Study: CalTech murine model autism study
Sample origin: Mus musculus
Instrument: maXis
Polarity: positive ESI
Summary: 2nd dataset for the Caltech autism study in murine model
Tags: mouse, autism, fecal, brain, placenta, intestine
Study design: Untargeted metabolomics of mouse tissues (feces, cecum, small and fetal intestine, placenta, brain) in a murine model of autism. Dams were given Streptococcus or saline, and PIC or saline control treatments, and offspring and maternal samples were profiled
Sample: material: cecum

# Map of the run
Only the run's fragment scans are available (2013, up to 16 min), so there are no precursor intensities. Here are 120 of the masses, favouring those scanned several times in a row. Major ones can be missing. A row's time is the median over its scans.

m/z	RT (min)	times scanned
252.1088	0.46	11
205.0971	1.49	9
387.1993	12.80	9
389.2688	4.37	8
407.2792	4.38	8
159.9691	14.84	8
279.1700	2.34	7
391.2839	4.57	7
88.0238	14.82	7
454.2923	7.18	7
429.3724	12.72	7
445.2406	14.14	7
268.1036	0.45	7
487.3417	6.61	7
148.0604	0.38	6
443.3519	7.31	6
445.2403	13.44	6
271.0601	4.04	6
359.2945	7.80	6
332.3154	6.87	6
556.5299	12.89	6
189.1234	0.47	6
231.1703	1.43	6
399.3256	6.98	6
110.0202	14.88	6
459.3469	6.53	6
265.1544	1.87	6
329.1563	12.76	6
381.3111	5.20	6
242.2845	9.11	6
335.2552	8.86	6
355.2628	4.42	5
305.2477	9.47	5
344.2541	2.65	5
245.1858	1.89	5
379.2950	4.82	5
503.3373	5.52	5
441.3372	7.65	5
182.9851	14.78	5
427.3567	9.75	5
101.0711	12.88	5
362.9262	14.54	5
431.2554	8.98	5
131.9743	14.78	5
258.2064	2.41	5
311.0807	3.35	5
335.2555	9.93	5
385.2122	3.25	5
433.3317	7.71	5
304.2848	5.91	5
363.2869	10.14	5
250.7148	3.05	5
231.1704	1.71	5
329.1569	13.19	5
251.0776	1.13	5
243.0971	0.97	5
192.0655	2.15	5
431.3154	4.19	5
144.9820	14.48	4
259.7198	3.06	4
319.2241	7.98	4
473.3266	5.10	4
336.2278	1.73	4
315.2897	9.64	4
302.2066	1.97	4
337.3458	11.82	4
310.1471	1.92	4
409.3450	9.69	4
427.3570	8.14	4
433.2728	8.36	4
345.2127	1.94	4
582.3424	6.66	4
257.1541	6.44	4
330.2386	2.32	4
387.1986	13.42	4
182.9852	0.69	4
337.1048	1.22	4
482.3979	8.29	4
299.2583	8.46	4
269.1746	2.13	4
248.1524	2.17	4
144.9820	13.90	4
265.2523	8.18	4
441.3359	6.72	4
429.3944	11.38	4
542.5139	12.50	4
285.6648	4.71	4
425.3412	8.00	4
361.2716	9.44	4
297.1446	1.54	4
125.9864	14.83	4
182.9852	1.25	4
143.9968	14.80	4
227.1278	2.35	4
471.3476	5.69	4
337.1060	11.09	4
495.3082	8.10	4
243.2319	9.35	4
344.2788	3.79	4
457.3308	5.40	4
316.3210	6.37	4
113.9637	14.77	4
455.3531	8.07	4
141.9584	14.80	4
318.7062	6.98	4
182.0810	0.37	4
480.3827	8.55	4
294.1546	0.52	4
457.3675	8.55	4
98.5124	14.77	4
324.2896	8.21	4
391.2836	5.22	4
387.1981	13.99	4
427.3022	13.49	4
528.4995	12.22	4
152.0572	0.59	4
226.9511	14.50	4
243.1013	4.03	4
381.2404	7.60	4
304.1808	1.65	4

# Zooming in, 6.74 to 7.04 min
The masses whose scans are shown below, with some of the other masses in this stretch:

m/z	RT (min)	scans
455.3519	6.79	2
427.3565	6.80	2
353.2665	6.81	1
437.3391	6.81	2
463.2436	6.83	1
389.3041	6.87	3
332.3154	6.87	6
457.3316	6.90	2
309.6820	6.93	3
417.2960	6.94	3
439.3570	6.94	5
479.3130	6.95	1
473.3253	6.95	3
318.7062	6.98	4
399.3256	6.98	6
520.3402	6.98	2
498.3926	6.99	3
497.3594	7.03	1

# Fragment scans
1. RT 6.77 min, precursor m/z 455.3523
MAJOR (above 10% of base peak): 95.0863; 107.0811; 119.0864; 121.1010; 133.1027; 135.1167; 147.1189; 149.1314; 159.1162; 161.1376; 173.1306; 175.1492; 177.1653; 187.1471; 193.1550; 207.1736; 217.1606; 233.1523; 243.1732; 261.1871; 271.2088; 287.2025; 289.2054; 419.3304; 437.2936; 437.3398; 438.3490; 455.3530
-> Likely formula C30H46O3 ([M+H]+, ion C30H47O3+). Confidence 0.72. Likely class: Prenol lipids.
Peaks: 95.0863: C7H11+; 119.0864: C9H11+; 121.1010: C9H13+; 135.1167: C10H15+; 149.1314: C11H17+; 159.1162: C12H15+; 175.1492: C13H19+; 187.1471: C14H19+; 207.1736: C14H23O+; 233.1523: C15H21O2+; 243.1732: C17H23O+; 419.3304: C30H43O+ (loss of 2 H2O); 437.3398: C30H45O2+ (loss of H2O); 455.3530: C30H47O3+ (precursor)

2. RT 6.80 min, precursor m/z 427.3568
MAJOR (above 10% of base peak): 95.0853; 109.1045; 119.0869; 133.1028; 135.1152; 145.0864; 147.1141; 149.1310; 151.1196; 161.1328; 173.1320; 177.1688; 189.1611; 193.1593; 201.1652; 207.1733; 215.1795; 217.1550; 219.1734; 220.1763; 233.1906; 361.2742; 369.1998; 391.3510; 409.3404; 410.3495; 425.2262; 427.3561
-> Composition C29H47O2+; not identified further.

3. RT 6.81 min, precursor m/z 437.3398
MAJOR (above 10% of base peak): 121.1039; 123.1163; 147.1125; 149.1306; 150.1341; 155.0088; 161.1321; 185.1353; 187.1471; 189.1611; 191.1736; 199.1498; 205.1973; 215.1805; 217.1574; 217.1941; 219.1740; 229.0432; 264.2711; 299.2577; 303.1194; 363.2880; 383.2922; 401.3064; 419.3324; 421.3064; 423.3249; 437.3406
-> Ion formula probably C30H45O2+.

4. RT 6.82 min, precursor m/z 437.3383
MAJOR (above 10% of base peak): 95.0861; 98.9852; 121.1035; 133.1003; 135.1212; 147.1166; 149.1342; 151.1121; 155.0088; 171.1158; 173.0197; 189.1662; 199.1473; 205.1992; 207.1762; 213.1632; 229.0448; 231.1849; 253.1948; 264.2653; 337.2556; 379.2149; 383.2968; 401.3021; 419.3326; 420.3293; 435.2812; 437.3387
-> Ion formula probably C30H45O2+. A better scan would help confirm this.

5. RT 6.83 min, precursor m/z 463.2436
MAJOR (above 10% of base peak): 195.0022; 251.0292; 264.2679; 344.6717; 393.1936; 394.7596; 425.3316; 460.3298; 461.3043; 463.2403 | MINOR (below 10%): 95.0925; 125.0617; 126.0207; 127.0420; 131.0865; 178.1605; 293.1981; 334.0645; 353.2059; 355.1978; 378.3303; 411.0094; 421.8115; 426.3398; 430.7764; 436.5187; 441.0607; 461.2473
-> Ion formula probably C20H41NaO8P+. Another ion of the same compound would help confirm this.

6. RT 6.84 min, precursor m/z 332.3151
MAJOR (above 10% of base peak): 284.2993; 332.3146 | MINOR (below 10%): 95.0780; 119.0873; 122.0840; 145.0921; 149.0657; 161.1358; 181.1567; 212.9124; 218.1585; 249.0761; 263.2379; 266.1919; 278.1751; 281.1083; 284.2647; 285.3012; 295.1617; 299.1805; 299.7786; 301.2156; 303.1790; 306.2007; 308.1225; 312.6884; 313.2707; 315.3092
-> Ion formula probably C19H42NO3+. A better scan would help confirm this.

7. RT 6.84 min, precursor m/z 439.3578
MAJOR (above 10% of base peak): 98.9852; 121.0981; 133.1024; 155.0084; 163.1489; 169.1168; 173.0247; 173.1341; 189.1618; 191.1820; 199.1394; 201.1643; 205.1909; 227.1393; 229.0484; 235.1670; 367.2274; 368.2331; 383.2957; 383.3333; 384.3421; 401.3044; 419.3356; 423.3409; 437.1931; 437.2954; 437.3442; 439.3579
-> Ion formula probably C30H47O2+. Some main peaks are unassigned, so the spectrum may be mixed.

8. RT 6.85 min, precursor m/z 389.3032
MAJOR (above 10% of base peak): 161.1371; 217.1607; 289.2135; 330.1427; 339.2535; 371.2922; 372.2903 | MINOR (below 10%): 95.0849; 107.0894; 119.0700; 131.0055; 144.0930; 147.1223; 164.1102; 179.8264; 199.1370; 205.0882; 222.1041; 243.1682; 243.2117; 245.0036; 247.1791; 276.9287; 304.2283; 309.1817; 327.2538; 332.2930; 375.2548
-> Ion formula probably C25H41O3+. Confidence 0.84.
Peaks: 95.0849: C7H11+; 119.0700: C5H11O3+; 243.2117: C18H27+ (loss of C7H14O3); 289.2135: C19H29O2+ (loss of C6H12O); 371.2922: C25H39O2+ (loss of H2O)

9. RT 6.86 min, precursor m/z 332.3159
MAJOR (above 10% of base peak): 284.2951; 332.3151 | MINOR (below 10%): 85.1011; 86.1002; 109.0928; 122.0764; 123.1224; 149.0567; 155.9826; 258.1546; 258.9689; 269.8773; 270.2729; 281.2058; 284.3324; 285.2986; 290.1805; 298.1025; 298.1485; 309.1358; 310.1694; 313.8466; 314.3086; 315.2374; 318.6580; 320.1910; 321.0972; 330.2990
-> Ion formula probably C19H42NO3+. Confidence 0.86.
Peaks: 85.1011: C6H13+; 284.2951: C18H38NO+ (loss of CH4O2); 332.3151: C19H42NO3+ (precursor)

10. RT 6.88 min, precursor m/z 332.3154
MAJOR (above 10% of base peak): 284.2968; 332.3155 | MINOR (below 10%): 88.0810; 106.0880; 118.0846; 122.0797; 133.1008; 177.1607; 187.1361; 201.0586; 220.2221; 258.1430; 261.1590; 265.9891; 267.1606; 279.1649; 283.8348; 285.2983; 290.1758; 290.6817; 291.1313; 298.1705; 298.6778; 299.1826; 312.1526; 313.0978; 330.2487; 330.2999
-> Ion formula probably C19H42NO3+.

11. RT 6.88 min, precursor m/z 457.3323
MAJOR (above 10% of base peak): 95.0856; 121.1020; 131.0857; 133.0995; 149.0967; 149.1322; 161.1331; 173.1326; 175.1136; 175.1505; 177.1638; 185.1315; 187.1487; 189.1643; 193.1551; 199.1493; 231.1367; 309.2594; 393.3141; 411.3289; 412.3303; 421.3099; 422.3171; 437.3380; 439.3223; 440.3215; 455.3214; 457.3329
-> Likely formula C29H44O4 ([M+H]+, ion C29H45O4+). Confidence 0.92.
Candidates for C29H44O4 [M+H]+, with the chance of each: 0.19 30-Norhederagenin, C=C1CCC2(C(=O)O)CCC3(C)C(=CCC4C5(C)CCC(O)C(C)(CO)C5CCC43C)C2C1; 0.04 C=C1CCC2(C(=O)O)CCC3(C)C(=CCC4C5(C)CC(O)C(O)C(C)(C)C5CCC43C)C2C1; 0.03 CC1(C(=O)O)CCC2(C)CCC3C(=CC(=O)C4C3(C)CCC3C(C)(C)C(O)CCC34C)C2C1; 0.74 something else
Peaks: 95.0856: C7H11+; 121.1020: C9H13+; 131.0857: C10H11+; 149.0967: C10H13O+; 149.1322: C11H17+; 161.1331: C12H17+; 173.1326: C13H17+; 177.1638: C13H21+; 185.1315: C14H17+; 187.1487: C14H19+; 189.1643: C14H21+; 199.1493: C15H19+; 231.1367: C15H19O2+; 309.2594: C23H33+ (loss of C6H12O4); 393.3141: C28H41O+ (loss of CH2O2 + H2O); 421.3099: C29H41O2+ (loss of 2 H2O); 439.3223: C29H43O3+ (loss of H2O); 457.3329: C29H45O4+ (precursor)

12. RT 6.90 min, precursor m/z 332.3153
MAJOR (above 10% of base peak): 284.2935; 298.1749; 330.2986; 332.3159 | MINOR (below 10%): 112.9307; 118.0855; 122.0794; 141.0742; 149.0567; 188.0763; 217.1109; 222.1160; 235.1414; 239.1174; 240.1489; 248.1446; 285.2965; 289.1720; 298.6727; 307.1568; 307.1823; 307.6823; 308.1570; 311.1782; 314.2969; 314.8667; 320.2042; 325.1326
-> Ion formula probably C19H42NO3+.

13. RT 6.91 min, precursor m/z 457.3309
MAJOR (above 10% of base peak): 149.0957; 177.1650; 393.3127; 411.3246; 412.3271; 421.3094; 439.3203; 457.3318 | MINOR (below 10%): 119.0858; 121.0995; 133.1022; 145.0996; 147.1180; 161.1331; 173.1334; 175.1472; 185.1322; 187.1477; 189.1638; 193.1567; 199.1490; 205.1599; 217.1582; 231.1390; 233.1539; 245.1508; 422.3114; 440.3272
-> Likely formula C29H44O4 ([M+H]+, ion C29H45O4+). Confidence 0.80.
Peaks: 119.0858: C9H11+; 133.1022: C10H13+; 145.0996: C11H13+; 149.0957: C10H13O+; 161.1331: C12H17+; 173.1334: C13H17+; 175.1472: C13H19+; 185.1322: C14H17+; 187.1477: C14H19+; 189.1638: C14H21+; 193.1567: C13H21O+; 199.1490: C15H19+; 205.1599: C14H21O+; 217.1582: C15H21O+; 231.1390: C15H19O2+; 233.1539: C15H21O2+; 393.3127: C28H41O+ (loss of CH2O2 + H2O); 411.3246: C28H43O2+ (loss of CH2O2); 421.3094: C29H41O2+ (loss of 2 H2O); 439.3203: C29H43O3+ (loss of H2O); 457.3318: C29H45O4+ (precursor)

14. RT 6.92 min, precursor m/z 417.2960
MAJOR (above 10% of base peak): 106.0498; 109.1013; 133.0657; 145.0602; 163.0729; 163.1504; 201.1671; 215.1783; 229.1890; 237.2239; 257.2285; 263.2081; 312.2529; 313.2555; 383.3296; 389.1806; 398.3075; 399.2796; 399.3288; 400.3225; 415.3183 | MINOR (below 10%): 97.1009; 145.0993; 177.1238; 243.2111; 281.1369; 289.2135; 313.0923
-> Ion formula probably C21H41N2O6+.

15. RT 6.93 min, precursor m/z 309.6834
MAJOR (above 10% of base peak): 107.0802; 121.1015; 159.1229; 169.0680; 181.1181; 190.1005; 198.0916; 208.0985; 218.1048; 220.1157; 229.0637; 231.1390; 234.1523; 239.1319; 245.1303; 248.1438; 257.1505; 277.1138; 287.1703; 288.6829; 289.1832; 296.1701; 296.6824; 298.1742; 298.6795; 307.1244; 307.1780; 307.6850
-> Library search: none. Formula: undetermined. Low-mass fragments fit 107.0802 C3H11N2O2+.

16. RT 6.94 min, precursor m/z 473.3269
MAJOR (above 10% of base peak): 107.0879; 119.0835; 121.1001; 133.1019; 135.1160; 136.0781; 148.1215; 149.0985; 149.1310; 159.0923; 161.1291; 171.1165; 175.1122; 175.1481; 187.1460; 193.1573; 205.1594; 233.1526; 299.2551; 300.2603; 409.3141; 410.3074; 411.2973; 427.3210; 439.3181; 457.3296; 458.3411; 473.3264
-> Ion formula probably C29H45O5+.

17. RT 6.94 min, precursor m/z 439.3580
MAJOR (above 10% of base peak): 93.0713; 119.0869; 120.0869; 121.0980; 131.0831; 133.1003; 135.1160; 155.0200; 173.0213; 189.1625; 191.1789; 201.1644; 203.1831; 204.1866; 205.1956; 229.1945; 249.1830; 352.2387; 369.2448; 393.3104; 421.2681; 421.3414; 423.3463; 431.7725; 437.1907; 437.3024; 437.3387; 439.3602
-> Composition C30H47O2+; not identified further.

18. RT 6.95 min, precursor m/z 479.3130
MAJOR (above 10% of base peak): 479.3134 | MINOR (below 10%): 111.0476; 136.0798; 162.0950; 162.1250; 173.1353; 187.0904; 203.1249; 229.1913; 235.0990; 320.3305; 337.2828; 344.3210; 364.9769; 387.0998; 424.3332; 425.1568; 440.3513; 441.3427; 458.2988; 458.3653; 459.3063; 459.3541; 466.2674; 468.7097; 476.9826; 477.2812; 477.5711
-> Appears at about the same time as scan 11, and the two masses fit one molecule, C29H44O4, as [M+H]+ there and [M+Na]+ here. So this ion is probably C29H44NaO4+.

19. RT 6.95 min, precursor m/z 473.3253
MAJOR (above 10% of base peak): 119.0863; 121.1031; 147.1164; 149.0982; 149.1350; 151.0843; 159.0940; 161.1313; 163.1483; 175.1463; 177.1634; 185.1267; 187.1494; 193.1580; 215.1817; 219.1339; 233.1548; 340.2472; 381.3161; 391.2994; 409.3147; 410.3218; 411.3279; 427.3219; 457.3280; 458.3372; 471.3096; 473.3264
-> Ion formula probably C29H45O5+.

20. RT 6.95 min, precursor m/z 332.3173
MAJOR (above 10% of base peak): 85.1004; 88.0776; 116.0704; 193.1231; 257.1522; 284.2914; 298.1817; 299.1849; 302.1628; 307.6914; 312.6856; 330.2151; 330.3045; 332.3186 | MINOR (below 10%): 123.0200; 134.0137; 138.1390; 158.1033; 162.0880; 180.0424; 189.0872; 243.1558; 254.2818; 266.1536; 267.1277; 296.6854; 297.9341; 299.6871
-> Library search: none. Formula: undetermined. Low-mass fragments fit 116.0704 C5H10NO2+, 85.1004 C6H13+.

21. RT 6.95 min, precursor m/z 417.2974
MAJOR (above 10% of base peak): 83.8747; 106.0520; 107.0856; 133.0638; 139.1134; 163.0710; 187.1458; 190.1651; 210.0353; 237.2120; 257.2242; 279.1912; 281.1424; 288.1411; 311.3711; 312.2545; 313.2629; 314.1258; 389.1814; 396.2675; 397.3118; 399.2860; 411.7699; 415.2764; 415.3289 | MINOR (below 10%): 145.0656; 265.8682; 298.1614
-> Likely formula C21H40N2O6 ([M+H]+, ion C21H41N2O6+). A better scan would help confirm this. Confidence 0.86.
Candidates for C21H40N2O6 [M+H]+, with the chance of each: 0.11 CCCCCCCCCCCCCC(O)CC(=O)NCC(=O)NC(CO)C(=O)O (in silico); 0.04 CC(C)CCCCCCCCCCC(O)CC(=O)NCC(=O)NC(CO)C(=O)O (in silico); 0.85 something else
Peaks: 107.0856: C8H11+; 133.0638: C9H9O+; 145.0656: C10H9O+; 163.0710: C5H11N2O4+; 257.2242: C19H29+; 279.1912: C12H27N2O5+ (loss of C9H14O); 312.2545: C18H34NO3+ (loss of C3H7NO3); 399.2860: C21H39N2O5+ (loss of H2O)

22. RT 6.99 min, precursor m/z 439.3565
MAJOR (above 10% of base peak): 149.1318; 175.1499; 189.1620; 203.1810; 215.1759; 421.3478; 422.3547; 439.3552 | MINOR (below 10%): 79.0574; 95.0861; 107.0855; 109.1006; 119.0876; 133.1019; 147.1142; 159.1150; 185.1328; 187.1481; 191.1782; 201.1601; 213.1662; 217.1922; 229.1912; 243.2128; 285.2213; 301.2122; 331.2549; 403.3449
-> Composition C30H47O2+; not identified further.

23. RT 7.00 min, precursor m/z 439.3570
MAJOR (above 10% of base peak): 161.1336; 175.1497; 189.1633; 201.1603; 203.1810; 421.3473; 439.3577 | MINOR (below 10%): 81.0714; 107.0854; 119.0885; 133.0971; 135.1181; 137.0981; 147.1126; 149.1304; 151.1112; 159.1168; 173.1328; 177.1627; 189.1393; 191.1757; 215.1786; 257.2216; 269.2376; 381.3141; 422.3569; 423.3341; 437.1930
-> Composition C30H47O2+; not identified further.

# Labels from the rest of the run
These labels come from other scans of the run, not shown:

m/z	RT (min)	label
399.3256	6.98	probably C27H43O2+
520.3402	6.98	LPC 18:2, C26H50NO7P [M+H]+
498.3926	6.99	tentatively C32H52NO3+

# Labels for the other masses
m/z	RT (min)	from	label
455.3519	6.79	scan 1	probably C30H46O3 [M+H]+
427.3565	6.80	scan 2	probably C29H47O2+
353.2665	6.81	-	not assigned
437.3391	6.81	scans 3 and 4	tentatively C30H45O2+
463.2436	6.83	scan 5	tentatively C20H41NaO8P+
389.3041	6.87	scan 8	tentatively C25H41O3+
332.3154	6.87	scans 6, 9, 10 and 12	tentatively C19H42NO3+
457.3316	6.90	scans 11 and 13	probably C29H44O4 [M+H]+
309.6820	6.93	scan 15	not assigned
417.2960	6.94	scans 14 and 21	probably C21H40N2O6 [M+H]+
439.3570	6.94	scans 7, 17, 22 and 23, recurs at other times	tentatively C30H47O2+ (the spectrum may be mixed) (perhaps background, or a peak's tail)
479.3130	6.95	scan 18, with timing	probably [M+Na]+ of the molecule that gives 457.3316 (C29H44O4)
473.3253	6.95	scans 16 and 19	tentatively C29H45O5+
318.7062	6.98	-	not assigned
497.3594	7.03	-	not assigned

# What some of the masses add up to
- At 6.90 min, 2 masses probably come from one molecule, C29H44O4: 457.3316 [M+H]+ and 479.3130 [M+Na]+.